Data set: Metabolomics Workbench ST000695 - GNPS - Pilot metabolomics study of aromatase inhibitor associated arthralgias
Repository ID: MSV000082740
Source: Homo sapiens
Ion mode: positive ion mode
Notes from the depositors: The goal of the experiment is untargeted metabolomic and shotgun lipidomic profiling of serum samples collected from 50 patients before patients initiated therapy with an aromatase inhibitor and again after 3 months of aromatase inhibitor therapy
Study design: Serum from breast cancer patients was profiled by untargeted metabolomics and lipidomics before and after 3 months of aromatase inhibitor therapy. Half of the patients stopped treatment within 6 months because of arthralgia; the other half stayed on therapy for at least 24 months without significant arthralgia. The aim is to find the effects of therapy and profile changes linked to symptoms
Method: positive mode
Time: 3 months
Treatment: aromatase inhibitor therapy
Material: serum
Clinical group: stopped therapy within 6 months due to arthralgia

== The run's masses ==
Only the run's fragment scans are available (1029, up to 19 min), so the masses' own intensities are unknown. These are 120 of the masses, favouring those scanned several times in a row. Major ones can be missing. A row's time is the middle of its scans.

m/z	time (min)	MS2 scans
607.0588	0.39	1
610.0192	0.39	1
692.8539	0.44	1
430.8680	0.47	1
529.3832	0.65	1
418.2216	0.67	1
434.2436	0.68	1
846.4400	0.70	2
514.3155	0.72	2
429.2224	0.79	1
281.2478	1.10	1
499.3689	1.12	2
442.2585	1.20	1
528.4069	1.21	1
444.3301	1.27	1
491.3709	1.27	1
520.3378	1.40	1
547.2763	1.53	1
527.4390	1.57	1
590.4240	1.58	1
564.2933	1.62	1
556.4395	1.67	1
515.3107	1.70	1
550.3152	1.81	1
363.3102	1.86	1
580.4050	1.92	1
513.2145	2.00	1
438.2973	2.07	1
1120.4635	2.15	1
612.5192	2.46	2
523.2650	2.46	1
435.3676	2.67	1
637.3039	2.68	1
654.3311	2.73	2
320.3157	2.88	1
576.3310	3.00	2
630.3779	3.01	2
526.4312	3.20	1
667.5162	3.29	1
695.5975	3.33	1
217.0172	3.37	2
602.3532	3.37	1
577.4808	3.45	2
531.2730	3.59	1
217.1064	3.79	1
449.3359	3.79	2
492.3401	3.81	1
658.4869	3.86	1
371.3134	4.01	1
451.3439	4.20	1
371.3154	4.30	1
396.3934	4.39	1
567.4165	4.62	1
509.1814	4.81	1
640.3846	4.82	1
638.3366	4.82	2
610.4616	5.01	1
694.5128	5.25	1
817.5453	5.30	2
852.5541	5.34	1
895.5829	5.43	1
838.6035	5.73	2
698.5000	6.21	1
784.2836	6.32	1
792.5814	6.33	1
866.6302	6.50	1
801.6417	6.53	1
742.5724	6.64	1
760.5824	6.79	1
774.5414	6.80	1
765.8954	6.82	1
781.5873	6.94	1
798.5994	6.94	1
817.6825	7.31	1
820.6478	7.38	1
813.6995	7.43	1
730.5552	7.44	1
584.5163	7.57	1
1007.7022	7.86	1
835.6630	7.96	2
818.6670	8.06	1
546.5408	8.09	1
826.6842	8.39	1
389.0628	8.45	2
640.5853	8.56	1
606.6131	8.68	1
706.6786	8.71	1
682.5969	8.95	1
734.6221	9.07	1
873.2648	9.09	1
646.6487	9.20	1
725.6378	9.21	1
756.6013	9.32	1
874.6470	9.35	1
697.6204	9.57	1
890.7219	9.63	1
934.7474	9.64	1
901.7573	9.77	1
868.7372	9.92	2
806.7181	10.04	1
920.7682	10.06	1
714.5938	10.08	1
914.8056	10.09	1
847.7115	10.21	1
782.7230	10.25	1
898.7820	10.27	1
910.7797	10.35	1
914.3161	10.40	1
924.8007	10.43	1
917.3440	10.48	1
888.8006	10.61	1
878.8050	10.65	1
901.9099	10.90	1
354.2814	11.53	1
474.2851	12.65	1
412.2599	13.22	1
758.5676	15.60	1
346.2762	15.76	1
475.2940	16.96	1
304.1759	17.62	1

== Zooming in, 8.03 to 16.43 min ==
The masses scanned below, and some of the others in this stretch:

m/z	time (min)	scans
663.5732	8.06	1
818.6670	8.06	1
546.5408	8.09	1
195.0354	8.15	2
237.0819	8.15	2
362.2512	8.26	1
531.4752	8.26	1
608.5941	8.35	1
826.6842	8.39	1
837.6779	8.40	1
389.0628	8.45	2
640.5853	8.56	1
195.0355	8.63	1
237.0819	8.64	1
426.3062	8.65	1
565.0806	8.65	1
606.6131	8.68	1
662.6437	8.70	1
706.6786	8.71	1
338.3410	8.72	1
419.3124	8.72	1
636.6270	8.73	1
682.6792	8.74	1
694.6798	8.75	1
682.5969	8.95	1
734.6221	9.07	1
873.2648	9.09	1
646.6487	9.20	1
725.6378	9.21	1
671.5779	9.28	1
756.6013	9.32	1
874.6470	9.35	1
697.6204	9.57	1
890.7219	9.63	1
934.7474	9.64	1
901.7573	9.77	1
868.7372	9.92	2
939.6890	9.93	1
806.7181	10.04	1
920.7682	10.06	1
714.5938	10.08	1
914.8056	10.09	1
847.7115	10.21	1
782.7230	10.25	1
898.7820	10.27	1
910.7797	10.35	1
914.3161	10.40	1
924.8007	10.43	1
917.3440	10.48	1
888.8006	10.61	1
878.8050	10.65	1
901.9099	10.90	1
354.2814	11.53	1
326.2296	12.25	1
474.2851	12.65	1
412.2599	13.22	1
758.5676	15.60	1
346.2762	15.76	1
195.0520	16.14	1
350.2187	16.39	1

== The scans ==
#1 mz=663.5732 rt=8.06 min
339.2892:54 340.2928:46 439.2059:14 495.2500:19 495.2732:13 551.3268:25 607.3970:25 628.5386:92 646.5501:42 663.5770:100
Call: Precursor loses NH3 to 646.5501, H2O + NH3 to 628.5386.

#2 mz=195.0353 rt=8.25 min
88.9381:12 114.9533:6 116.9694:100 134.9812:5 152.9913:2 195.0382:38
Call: Reads as inorganic or metal-containing ion.

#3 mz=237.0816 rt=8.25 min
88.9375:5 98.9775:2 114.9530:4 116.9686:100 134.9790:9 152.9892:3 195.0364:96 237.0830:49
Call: Reads as inorganic or metal-containing ion.

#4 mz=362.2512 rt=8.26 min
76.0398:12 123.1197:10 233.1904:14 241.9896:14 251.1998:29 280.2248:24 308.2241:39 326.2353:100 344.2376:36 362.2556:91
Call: Ion C18H36NO6+, likely [M+H]+ of C18H35NO6; structure open. This scan alone may not settle the call.
Peak assignments:
  76.0398: C2H6NO2+
  233.1904: C16H25O+
  251.1998: C16H27O2+
  308.2241: C18H30NO3+
  326.2353: C18H32NO4+
  362.2556: C18H36NO6+ precursor
Structure candidates for C18H35NO6 [M+H]+, most likely first:
  O=C(O)CNC(=O)CCCCCCCC(O)C(O)CCCCCCO (in silico), p=0.14
  not listed, p=0.86

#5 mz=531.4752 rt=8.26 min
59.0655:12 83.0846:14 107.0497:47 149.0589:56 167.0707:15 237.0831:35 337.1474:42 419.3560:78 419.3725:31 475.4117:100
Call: Ion formula C35H63O3+; adduct and structure open. This scan alone may not settle the call.

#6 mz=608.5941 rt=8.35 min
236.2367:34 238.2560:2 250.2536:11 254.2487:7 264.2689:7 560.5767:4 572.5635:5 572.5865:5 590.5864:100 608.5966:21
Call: Tentatively the lipid Cer 39:1;O2 (C39H77NO3, [M+H]+).
Peak assignments:
  236.2367: C16H30N+
  250.2536: C17H32N+
  254.2487: C16H32NO+
  264.2689: C18H34N+
  560.5767: C38H74NO+
  590.5864: C39H76NO2+
  608.5966: C39H78NO3+ precursor

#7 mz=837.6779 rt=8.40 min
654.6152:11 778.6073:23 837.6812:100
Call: Likely the lipid SM 42:1;O2 (C47H95N2O6P, [M+Na]+).
Peak assignments:
  778.6073: C44H86NNaO6P+
  837.6812: C47H95N2NaO6P+ precursor

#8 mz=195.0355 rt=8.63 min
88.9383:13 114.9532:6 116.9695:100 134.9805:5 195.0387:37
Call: Reads as inorganic or metal-containing ion.

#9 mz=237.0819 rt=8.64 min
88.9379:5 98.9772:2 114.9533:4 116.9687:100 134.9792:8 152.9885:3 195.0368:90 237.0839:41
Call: Reads as inorganic or metal-containing ion.

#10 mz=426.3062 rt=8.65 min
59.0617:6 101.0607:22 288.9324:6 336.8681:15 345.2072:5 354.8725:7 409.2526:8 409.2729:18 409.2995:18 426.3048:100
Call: Low-mass fragments fit 101.0607 C5H9O2+.

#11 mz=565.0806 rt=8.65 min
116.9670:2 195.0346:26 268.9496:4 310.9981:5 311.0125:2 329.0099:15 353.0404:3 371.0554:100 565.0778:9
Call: Formula candidates: C16H27N2O16P2+, score 0.24.

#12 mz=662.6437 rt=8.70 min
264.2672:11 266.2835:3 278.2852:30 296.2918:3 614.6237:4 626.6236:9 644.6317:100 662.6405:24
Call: Tentatively the lipid Cer 43:2;O2 (C43H83NO3, [M+H]+).
Peak assignments:
  278.2852: C19H36N+
  626.6236: C43H80NO+
  644.6317: C43H82NO2+
  662.6405: C43H84NO3+ precursor

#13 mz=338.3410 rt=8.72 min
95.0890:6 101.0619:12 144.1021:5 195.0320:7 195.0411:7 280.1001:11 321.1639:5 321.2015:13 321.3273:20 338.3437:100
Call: Ion formula C22H44NO+; adduct and structure open. This scan alone may not settle the call.

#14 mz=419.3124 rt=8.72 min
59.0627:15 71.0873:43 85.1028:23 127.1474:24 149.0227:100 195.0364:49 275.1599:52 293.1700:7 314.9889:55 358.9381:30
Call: Ion formula C26H43O4+; adduct and structure open. This scan alone may not settle the call.

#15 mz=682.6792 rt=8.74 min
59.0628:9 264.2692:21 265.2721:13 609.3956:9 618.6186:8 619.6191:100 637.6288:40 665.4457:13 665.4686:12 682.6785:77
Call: Formula candidates: C47H88NO+, score 0.12.

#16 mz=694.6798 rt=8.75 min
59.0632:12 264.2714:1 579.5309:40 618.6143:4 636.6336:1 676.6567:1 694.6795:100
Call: Reads as inorganic or metal-containing ion.

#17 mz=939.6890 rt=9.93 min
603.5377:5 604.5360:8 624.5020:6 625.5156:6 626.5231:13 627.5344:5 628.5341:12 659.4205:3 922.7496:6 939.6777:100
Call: Ion formula probably C59H96KO6+.
Peak assignments:
  603.5377: C39H71O4+
  604.5360: C41H73K+•
  624.5020: C43H69K+•
  626.5231: C43H71K+•
  627.5344: C41H71O4+
  628.5341: C43H73K+•
  939.6777: C59H96KO6+ precursor

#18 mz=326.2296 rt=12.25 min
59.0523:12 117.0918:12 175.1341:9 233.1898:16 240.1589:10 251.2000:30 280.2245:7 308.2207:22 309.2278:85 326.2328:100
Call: Precursor loses H2O to 308.2207, C2H5NO2 to 251.2000. Low-mass fragments fit 117.0918 C6H13O2+. Formula candidates: C16H33NNaO4+, score 0.22.

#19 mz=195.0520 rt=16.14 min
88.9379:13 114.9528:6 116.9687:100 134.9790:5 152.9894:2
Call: Reads as inorganic or metal-containing ion.

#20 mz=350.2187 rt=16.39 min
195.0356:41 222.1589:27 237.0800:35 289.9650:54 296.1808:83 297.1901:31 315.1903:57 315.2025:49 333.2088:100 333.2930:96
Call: Not annotated.

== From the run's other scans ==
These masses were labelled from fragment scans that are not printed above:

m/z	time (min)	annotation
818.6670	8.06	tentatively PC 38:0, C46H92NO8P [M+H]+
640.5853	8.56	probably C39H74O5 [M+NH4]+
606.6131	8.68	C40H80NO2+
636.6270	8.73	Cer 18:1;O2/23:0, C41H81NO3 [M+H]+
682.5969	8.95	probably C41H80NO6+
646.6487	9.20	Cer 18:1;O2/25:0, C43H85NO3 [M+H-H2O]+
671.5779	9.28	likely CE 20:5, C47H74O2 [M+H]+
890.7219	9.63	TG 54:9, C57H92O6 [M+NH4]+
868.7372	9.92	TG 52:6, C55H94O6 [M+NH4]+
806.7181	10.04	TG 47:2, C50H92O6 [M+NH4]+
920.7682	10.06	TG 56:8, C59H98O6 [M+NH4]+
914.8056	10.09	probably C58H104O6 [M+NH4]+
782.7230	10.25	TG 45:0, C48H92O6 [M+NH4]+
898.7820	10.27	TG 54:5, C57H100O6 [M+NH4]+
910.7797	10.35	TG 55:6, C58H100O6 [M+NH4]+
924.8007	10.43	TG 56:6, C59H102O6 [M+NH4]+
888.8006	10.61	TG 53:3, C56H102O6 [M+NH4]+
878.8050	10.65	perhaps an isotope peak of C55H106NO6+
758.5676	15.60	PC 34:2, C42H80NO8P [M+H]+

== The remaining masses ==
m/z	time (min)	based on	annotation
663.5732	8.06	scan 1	unknown
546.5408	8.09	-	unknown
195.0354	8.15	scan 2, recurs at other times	probably an inorganic or metal-containing ion (perhaps background, or a peak's tail)
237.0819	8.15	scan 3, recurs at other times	probably an inorganic or metal-containing ion (perhaps background, or a peak's tail)
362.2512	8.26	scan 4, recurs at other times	probably C18H35NO6 [M+H]+ (perhaps background, or a peak's tail)
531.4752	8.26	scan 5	probably C35H63O3+
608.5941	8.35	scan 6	tentatively Cer 39:1;O2, C39H77NO3 [M+H]+
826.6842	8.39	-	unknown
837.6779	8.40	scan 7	likely SM 42:1;O2, C47H95N2O6P [M+Na]+
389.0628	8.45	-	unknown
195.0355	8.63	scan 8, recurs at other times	probably an inorganic or metal-containing ion (perhaps background, or a peak's tail)
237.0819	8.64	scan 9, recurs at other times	probably an inorganic or metal-containing ion (perhaps background, or a peak's tail)
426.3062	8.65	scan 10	unknown
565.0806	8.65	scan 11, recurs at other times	unknown (perhaps background, or a peak's tail)
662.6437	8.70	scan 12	tentatively Cer 43:2;O2, C43H83NO3 [M+H]+
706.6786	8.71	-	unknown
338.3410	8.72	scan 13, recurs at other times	probably C22H44NO+ (perhaps background, or a peak's tail)
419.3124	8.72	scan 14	probably C26H43O4+
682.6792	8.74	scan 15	unknown
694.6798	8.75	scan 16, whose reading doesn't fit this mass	unknown
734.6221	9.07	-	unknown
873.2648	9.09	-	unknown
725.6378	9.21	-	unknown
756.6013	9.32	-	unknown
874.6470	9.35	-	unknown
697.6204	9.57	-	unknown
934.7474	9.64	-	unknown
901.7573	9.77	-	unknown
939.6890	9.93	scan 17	tentatively C59H96KO6+
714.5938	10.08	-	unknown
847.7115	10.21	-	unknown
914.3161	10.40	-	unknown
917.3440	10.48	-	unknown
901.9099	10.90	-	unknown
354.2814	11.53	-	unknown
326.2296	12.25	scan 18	unknown
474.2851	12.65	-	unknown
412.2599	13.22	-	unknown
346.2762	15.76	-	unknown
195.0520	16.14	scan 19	probably an inorganic or metal-containing ion
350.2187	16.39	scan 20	unknown